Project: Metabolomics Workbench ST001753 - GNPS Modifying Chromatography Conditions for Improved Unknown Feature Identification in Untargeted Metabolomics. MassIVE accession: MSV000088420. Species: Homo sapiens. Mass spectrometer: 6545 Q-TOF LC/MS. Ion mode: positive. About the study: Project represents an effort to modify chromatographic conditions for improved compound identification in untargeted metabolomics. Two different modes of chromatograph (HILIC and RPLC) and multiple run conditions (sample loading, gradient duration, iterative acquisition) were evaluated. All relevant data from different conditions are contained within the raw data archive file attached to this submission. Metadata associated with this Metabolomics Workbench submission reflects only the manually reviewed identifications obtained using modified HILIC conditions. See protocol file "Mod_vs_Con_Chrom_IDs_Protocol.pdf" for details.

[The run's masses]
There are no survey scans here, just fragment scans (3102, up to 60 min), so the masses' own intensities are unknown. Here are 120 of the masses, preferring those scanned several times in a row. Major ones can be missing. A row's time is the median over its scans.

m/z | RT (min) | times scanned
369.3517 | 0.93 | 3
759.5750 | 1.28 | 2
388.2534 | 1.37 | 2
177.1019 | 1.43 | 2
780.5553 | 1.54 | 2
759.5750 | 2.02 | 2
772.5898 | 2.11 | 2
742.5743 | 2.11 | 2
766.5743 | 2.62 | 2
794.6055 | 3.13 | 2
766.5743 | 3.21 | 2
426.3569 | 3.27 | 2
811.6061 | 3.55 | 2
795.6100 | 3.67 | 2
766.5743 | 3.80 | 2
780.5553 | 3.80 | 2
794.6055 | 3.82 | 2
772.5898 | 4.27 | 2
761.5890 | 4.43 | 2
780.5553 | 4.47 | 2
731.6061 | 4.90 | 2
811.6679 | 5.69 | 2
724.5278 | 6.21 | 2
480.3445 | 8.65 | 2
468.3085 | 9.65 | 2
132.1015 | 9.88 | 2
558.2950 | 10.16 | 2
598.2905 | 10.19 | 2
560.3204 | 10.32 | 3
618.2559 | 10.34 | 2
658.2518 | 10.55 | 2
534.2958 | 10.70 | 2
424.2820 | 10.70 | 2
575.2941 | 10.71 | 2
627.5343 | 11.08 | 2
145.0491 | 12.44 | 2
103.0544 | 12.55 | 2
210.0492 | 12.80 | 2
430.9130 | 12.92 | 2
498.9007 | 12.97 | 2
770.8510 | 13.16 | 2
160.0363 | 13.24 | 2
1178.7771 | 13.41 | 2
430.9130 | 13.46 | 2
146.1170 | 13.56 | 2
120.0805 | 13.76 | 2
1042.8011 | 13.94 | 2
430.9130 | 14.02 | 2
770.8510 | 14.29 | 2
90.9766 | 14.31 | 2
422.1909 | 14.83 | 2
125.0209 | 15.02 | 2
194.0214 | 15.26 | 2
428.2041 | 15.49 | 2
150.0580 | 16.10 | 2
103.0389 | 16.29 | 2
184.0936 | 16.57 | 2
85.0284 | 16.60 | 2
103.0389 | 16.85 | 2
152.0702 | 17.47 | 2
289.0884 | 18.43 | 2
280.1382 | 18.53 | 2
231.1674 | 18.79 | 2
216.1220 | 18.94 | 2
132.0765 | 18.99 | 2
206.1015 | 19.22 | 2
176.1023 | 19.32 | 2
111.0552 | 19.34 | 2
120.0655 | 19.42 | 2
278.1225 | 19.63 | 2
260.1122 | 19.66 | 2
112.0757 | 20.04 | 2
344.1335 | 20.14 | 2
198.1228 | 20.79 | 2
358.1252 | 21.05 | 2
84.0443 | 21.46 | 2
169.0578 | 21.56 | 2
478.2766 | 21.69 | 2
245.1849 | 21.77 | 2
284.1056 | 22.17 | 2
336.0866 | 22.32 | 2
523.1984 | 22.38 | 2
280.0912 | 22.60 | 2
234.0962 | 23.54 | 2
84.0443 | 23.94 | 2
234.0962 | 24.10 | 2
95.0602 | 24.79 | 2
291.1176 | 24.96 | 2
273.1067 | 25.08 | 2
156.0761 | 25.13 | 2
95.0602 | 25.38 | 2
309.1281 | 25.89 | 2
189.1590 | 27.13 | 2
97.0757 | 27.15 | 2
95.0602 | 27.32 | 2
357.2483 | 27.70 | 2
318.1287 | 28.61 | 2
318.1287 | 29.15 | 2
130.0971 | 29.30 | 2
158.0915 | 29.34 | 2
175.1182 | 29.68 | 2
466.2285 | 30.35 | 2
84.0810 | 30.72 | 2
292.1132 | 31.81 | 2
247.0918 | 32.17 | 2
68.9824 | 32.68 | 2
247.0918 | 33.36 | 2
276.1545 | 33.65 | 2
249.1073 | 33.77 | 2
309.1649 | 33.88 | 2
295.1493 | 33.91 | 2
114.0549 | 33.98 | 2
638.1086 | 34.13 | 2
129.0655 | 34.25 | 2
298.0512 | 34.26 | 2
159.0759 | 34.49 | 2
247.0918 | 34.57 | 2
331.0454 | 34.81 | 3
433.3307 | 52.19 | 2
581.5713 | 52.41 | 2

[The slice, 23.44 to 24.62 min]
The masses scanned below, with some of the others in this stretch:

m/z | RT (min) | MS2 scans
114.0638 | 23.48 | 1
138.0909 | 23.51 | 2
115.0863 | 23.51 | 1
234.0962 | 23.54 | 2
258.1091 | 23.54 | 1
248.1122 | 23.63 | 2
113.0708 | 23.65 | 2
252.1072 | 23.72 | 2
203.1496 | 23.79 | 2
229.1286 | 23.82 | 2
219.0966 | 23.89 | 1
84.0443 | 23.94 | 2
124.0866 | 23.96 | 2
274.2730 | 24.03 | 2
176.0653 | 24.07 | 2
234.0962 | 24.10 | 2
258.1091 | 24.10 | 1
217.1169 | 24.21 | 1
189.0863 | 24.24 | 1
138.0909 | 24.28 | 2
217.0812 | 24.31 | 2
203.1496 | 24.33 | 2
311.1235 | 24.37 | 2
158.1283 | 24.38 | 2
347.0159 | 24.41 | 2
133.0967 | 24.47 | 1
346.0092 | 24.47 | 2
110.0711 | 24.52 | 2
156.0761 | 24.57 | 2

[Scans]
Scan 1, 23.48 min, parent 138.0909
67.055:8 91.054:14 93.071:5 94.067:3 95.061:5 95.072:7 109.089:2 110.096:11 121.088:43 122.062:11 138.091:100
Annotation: Peaks explained: 110.096 C7H12N+, 91.054 C7H7+, 67.055 C5H7+. The ion is C8H12NO+. Confidence 1.00.
Structure candidates, most likely first: 0.24 2,4,6-Trimethylpyridine 1-oxide, Cc1cc(C)[n+]([O-])c(C)c1 as [M+H]+ | 0.13 1-hydroxy-2,4,5-trimethylpyridin-1-ium, Cc1cc(C)[n+](O)cc1C as [M]+ | 0.09 1-hydroxy-2,3,6-trimethylpyridin-1-ium, Cc1ccc(C)[n+](O)c1C as [M]+ | 0.07 1-hydroxy-2,3,4-trimethylpyridin-1-ium, Cc1cc[n+](O)c(C)c1C as [M]+ | 0.04 2,3,5-trimethyl-1-oxidopyridin-1-ium, Cc1cc(C)c(C)[n+]([O-])c1 as [M+H]+ | 0.43 other

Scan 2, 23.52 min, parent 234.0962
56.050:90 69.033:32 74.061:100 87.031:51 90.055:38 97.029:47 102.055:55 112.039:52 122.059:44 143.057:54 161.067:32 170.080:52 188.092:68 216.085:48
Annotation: Assigned product ions: 74.061 C3H8NO+, 56.050 C3H6N+. The ion is C9H16NO6+. Confidence 0.99. Likely class: Carboxylic acids and derivatives.

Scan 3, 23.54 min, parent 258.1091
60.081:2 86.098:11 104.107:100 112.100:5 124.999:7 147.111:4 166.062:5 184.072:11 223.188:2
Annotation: Peaks explained: 184.072 C5H15NO4P+, 124.999 C2H6O4P+, 104.107 C5H14NO+, 86.098 C5H12N+. [M+H]+ of Glycero-3-phosphocholine (C8H20NO6P); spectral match. OC(CO)COP(=O)([O-])OCC[N+](C)(C)C. Class: Glycerophospholipids.

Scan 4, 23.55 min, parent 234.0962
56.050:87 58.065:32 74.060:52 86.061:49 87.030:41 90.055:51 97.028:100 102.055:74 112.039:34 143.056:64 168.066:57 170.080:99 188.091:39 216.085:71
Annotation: Assigned ions: 170.080 C8H12NO3+, 97.028 C5H5O2+. The ion is C9H16NO6+. Confidence 0.99. Likely class: Carboxylic acids and derivatives.

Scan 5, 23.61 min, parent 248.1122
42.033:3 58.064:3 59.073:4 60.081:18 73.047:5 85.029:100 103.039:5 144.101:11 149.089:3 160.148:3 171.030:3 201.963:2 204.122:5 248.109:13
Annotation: Losses: CO2 (carbon dioxide) to 204.122. Marker ions: 85.029 acylcarnitine marker, 60.081 protonated trimethylamine, 58.064 dimethyliminium. Level 2: Malonylcarnitine | C10H17NO6 | [M+H]+ | [N+](C)(C)(C)CC(CC(=O)[O-])OC(=O)CC(=O)O Shorthand CAR 3:1;O2. Stereochemistry is not determined. (Fatty Acyls)

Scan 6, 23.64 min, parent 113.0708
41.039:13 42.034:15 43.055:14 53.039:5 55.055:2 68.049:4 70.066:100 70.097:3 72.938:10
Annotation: Fragment formulas: 70.066 C4H8N+, 43.055 C3H7+, 42.034 C2H4N+. Ion C5H9N2O+, likely [M+H]+ of C5H8N2O; structure open. Confidence 0.94.

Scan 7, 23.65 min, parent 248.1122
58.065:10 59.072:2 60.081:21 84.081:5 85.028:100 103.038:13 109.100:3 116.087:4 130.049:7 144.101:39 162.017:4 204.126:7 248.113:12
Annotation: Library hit: Malonylcarnitine; C10H17NO6; [M+H]+; C[N+](C)(C)CC(CC(=O)[O-])OC(=O)CC(=O)O. Belongs to Lipids and lipid-like molecules > Fatty Acyls.

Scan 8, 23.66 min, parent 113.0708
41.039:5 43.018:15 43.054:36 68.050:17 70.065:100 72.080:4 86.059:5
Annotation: Peaks explained: 70.065 C4H8N+, 68.050 C4H6N+, 43.054 C3H7+. Ion C5H9N2O+, likely [M+H]+ of C5H8N2O; structure open. Confidence 0.94.

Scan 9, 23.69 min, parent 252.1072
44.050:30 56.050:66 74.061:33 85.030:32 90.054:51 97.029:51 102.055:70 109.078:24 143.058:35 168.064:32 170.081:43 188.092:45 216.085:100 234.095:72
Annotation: Assigned product ions: 234.095 C9H16NO6+, 216.085 C9H14NO5+, 102.055 C4H8NO2+. Ion C9H18NO7+, likely [M+H]+ of C9H17NO7; structure open. Confidence 0.95. Likely class: Carboxylic acids and derivatives.
Structure candidates for C9H17NO7 [M+H]+, most likely first: 0.11 N-(1-Deoxy-1-fructosyl)alanine, CC(NCC1(O)OC(CO)C(O)C1O)C(=O)O | 0.11 N-(1-deoxy-fructopyranos-1-yl)-alanine betaine, CC(NCC1(O)OCC(O)C(O)C1O)C(=O)O | 0.06 CC(NCC(=O)C(O)C(O)C(O)CO)C(=O)O | 0.04 CC(NC(C=O)C(O)C(O)C(O)CO)C(=O)O | 0.04 CC(NC1(CO)OCC(O)C(O)C1O)C(=O)O | 0.64 other

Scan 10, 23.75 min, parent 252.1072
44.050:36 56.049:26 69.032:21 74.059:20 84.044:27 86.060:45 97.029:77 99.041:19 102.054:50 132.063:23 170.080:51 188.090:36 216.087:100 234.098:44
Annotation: Fragments: 216.087 C9H14NO5+, 170.080 C8H12NO3+, 102.054 C4H8NO2+, 97.029 C5H5O2+. Ion C9H18NO7+, likely [M+H]+ of C9H17NO7; structure open. Confidence 0.94. Likely class: Carboxylic acids and derivatives.
Structure candidates for C9H17NO7 [M+H]+, most likely first: 0.11 N-(1-Deoxy-1-fructosyl)alanine, CC(NCC1(O)OC(CO)C(O)C1O)C(=O)O | 0.11 N-(1-deoxy-fructopyranos-1-yl)-alanine betaine, CC(NCC1(O)OCC(O)C(O)C1O)C(=O)O | 0.06 CC(NCC(=O)C(O)C(O)C(O)CO)C(=O)O | 0.04 CC(NC(C=O)C(O)C(O)C(O)CO)C(=O)O | 0.04 CC(NC1(CO)OCC(O)C(O)C1O)C(=O)O | 0.64 other

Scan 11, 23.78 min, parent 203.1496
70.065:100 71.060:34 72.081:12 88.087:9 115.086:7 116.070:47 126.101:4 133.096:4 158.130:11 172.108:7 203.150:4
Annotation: Assigned ions: 116.070 C5H10NO2+, 71.060 C3H7N2+, 70.065 C4H8N+. Level 2: Symmetric dimethylarginine | C8H18N4O2 | [M+H]+ | CN=C(NC)NCCCC(N)C(=O)O. Compound class: Carboxylic acids and derivatives.

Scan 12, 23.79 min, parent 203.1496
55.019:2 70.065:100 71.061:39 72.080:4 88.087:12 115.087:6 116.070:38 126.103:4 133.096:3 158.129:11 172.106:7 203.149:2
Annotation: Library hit: Symmetric dimethylarginine; C8H18N4O2; [M+H]+; CN=C(NC)NCCCC(N)C(=O)O. (Carboxylic acids and derivatives)

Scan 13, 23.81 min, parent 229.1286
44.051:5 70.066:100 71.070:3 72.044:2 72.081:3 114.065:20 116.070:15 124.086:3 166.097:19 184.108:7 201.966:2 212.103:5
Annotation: Assigned product ions: 166.097 C8H12N3O+, 116.070 C5H10NO2+, 114.065 C4H8N3O+, 70.066 C4H8N+. Level 3: C9H16N4O3 | [M+H]+ | N(delta)-(5-Methyl-4-oxo-2-imidazolin-2-yl)ornithine or isomer | CC1N=C(NCCCC(N)C(=O)O)NC1=O Alternative with the same formula: Cc1[nH]c(NCCCC(N)C(=O)O)nc1O. Class: Organic acids and derivatives / Carboxylic acids and derivatives.

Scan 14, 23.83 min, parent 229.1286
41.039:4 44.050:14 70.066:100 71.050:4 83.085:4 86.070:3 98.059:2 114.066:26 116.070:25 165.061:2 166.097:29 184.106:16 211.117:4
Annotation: Formula C9H16N4O3, ion [M+H]+. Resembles N(delta)-(5-Methyl-4-oxo-2-imidazolin-2-yl)ornithine (CC1N=C(NCCCC(N)C(=O)O)NC1=O) but not peak for peak; possibly an isomer. The isomer Cc1[nH]c(NCCCC(N)C(=O)O)nc1O fits about as well. (Carboxylic acids and derivatives)

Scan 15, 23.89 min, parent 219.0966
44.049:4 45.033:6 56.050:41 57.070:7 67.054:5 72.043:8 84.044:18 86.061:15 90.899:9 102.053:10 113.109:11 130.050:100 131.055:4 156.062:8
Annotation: Assigned ions: 130.050 C5H8NO3+, 86.061 C4H8NO+, 84.044 C4H6NO+, 56.050 C3H6N+. Ion C8H15N2O5+, likely [M+H]+ of C8H14N2O5; structure open. Confidence 0.99. Likely class: Carboxylic acids and derivatives.
Structure candidates for C8H14N2O5 [M+H]+, most likely first: 0.15 N-lactoylglutamine, CC(O)C(=O)NC(CCC(N)=O)C(=O)O | 0.11 CC(NC(=O)CCC(N)C(=O)O)C(=O)O | 0.06 5-amino-2-[[(1R)-1-carboxyethyl]amino]-5-oxopentanoic acid, CC(NC(CCC(N)=O)C(=O)O)C(=O)O | 0.04 Alanine glutamate, CC(N)C(=O)NC(CCC(=O)O)C(=O)O | 0.64 other

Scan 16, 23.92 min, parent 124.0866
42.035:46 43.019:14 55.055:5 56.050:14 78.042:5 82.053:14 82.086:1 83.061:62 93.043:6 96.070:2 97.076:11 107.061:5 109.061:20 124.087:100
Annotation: Assigned product ions: 97.076 C5H9N2+, 83.061 C4H7N2+, 56.050 C3H6N+, 42.035 C2H4N+. The ion is C6H10N3+. Confidence 1.00.

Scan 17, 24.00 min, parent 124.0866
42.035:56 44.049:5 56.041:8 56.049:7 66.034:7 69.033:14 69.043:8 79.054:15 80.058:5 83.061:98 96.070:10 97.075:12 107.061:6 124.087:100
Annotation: Assigned product ions: 83.061 C4H7N2+, 42.035 C2H4N+. The ion is C6H10N3+. Confidence 1.00.

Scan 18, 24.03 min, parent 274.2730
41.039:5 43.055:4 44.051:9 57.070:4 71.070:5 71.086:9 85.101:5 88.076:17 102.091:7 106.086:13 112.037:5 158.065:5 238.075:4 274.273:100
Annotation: Fragment formulas: 106.086 C4H12NO2+, 88.076 C4H10NO+, 71.086 C5H11+. The ion is C16H36NO2+. Confidence 0.99.

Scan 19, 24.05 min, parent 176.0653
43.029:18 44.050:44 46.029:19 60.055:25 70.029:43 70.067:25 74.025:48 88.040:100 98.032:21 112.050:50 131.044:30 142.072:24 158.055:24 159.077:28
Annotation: Fragments: 112.050 C4H6N3O+, 88.040 C3H6NO2+, 74.025 C2H4NO2+. [M+H]+ of C5H9N3O4. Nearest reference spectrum Guanidinosuccinate, N=C(N)NC(CC(=O)O)C(=O)O; the fit is partial, so an isomer is as likely. Class: Carboxylic acids and derivatives.

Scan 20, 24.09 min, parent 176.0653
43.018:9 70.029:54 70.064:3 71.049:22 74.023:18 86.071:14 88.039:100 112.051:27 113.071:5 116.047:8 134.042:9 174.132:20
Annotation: Fragment formulas: 88.039 C3H6NO2+, 70.029 C3H4NO+. Ion C5H10N3O4+, likely [M+H]+ of C5H9N3O4; structure open. Confidence 0.79.
Structure candidates for C5H9N3O4 [M+H]+, most likely first: 0.31 Guanidinosuccinate, N=C(N)NC(CC(=O)O)C(=O)O | 0.69 other

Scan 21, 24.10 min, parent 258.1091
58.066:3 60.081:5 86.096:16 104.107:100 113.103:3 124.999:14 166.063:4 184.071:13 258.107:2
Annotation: Fragments: 124.999 C2H6O4P+, 104.107 C5H14NO+, 86.096 C5H12N+, 60.081 C3H10N+. [M+H]+ of Glycero-3-phosphocholine (C8H20NO6P); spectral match. C[N+](C)(C)CCOP(=O)([O-])OCC(O)CO. Class: Lipids and lipid-like molecules / Glycerophospholipids.

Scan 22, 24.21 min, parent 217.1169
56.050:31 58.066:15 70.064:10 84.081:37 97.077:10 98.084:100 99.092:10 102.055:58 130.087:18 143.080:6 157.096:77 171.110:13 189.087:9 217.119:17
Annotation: Losses from the precursor: C2H4O2 to 157.096. Assigned product ions: 157.096 C7H13N2O2+, 102.055 C4H8NO2+, 84.081 C5H10N+, 56.050 C3H6N+. Ion C9H17N2O4+, likely [M+H]+ of C9H16N2O4; structure open. Confidence 0.81.

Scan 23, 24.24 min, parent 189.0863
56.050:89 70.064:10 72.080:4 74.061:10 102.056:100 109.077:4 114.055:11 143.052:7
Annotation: Fragment formulas: 114.055 C5H8NO2+, 102.056 C4H8NO2+, 56.050 C3H6N+. Best ion formula, uncertain: C7H13N2O4+. Confidence 0.84. Likely class: Carboxylic acids and derivatives.

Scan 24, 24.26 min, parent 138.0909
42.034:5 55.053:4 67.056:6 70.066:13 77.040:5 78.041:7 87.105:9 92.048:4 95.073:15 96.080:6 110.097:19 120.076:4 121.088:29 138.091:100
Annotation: Fragments: 110.097 C7H12N+, 96.080 C6H10N+, 77.040 C6H5+, 70.066 C4H8N+, 67.056 C5H7+, 42.034 C2H4N+. The ion is C8H12NO+. Confidence 0.99.
Structure candidates for C8H12NO [M]+, most likely first: 0.26 1-hydroxy-2,4,6-trimethylpyridin-1-ium, Cc1cc(C)[n+](O)c(C)c1 | 0.05 Cc1cc[n+](C)c(C)c1O (in silico) | 0.04 1-hydroxy-2,3,4-trimethylpyridin-1-ium, Cc1cc[n+](O)c(C)c1C | 0.65 other

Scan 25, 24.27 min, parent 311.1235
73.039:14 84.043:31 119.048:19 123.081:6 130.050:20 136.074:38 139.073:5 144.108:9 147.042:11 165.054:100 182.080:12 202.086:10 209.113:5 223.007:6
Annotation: Tentative: Glutamyltyrosine (C14H18N2O6, [M+H]+), NC(CCC(=O)NC(Cc1ccc(O)cc1)C(=O)O)C(=O)O, or a close isomer. Compound class: Organic acids and derivatives > Carboxylic acids and derivatives.

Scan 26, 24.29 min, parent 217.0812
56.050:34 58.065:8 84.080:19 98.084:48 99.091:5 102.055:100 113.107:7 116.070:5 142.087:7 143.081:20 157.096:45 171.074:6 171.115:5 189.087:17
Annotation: Peaks explained: 143.081 C6H11N2O2+, 102.055 C4H8NO2+, 84.080 C5H10N+, 56.050 C3H6N+. Ion C8H13N2O5+, likely [M+H]+ of C8H12N2O5; structure open. Confidence 0.88. Likely class: Carboxylic acids and derivatives.
Structure candidates, most likely first: 0.39 2-[4-(carboxymethyl)-3-oxopiperazin-1-yl]acetic acid, O=C(O)CN1CCN(CC(=O)O)C(=O)C1 as [M+H]+ | 0.10 Ethylenediaminetriacetic acid, O=C(O)CNCCN(CC(=O)O)CC(=O)O as [M+H-H2O]+ | 0.51 other

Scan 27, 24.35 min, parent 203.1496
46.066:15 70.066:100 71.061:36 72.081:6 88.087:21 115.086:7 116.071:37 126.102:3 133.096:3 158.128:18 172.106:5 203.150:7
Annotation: Assigned ions: 116.071 C5H10NO2+, 70.066 C4H8N+. Ion C8H19N4O2+, likely [M+H]+ of C8H18N4O2; structure open. Confidence 0.99. Likely class: Carboxylic acids and derivatives.

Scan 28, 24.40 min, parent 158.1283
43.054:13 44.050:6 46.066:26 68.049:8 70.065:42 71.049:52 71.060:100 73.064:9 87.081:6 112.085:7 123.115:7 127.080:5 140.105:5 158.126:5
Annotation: Assigned ions: 71.060 C3H7N2+, 71.049 C4H7O+, 70.065 C4H8N+, 68.049 C4H6N+, 46.066 C2H8N+, 43.054 C3H7+. Ion C7H16N3O+, likely [M+H]+ of C7H15N3O; structure open. Confidence 0.84.

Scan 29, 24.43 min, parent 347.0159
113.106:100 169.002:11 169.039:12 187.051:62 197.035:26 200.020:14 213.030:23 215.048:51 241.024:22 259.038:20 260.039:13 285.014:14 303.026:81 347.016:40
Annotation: Losses from the precursor: CO2 to 303.026. Small ions: 113.106 C6H13N2+. No confident formula. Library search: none.

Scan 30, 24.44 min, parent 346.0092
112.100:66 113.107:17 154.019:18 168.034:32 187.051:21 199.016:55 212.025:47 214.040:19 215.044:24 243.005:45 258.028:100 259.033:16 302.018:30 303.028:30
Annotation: Losses from the precursor: CO2 to 302.018. Small ions: 113.107 C6H13N2+. No confident formula. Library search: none.

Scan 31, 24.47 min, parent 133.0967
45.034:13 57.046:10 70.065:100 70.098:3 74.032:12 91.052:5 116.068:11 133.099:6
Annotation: Fragment formulas: 70.065 C4H8N+, 57.046 C2H5N2+, 45.034 C2H5O+. [M+H]+ of C5H12N2O2, probably Ornithine, NCCCC(N)C(=O)O. Confidence 0.79. Likely class: Carboxylic acids and derivatives.
Structure candidates for C5H12N2O2 [M+H]+, most likely first: 0.79 Ornithine, NCCCC(N)C(=O)O | 0.21 other

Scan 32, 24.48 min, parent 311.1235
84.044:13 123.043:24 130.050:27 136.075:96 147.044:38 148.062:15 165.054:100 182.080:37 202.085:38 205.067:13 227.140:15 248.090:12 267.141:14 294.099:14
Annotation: The precursor loses C5H7NO3 (pyroglutamic acid) to 182.080. Diagnostic: 136.075 tyrosine immonium. [M+H]+, C14H18N2O6, NC(CCC(=O)NC(Cc1ccc(O)cc1)C(=O)O)C(=O)O, Glutamyltyrosine [level 2]. Belongs to Organic acids and derivatives / Carboxylic acids and derivatives.

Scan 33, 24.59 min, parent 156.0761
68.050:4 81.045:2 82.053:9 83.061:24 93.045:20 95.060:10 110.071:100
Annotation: Assigned product ions: 110.071 C5H8N3+, 95.060 C5H7N2+, 93.045 C5H5N2+, 83.061 C4H7N2+. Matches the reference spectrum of histidine. Formula C6H9N3O2, ion [M+H]+, structure NC(Cc1cnc[nH]1)C(=O)O. Compound class: Organic acids and derivatives / Carboxylic acids and derivatives.

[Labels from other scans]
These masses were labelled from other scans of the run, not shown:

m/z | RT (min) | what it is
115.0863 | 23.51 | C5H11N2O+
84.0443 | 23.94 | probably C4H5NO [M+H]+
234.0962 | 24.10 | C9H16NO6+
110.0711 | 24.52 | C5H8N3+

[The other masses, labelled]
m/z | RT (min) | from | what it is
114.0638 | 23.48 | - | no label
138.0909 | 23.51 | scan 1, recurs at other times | C8H12NO+ (perhaps background, or a peak's tail)
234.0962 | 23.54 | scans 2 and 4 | C9H16NO6+
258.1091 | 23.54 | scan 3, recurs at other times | putatively Glycero-3-phosphocholine, C8H20NO6P [M+H]+ (perhaps background, or a peak's tail)
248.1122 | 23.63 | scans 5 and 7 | putatively Malonylcarnitine, C10H17NO6 [M+H]+
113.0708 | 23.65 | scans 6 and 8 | probably C5H8N2O [M+H]+
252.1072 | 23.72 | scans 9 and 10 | probably C9H17NO7 [M+H]+
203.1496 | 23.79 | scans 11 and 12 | putatively Symmetric dimethylarginine, C8H18N4O2 [M+H]+
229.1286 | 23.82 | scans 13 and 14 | tentatively N(delta)-(5-Methyl-4-oxo-2-imidazolin-2-yl)ornithine or an isomer, C9H16N4O3 [M+H]+
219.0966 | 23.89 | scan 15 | probably C8H14N2O5 [M+H]+
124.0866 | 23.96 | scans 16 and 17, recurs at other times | C6H10N3+ (perhaps background, or a peak's tail)
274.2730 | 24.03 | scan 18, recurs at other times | C16H36NO2+ (perhaps background, or a peak's tail)
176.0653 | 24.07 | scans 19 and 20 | tentatively Guanidinosuccinate or an isomer, C5H9N3O4 [M+H]+
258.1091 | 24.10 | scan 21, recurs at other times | putatively Glycero-3-phosphocholine, C8H20NO6P [M+H]+ (perhaps background, or a peak's tail)
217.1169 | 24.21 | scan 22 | probably C9H16N2O4 [M+H]+
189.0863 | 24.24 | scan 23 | tentatively C7H13N2O4+
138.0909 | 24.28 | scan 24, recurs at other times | C8H12NO+ (perhaps background, or a peak's tail)
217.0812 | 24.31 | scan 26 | probably C8H12N2O5 [M+H]+
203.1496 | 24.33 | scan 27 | probably C8H18N4O2 [M+H]+
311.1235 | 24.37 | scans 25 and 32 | putatively Glutamyltyrosine, C14H18N2O6 [M+H]+
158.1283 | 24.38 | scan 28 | probably C7H15N3O [M+H]+
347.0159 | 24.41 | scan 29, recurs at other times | no label (perhaps background, or a peak's tail)
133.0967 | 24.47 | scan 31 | likely Ornithine, C5H12N2O2 [M+H]+
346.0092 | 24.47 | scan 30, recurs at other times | no label (perhaps background, or a peak's tail)
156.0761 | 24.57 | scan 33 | putatively histidine, C6H9N3O2 [M+H]+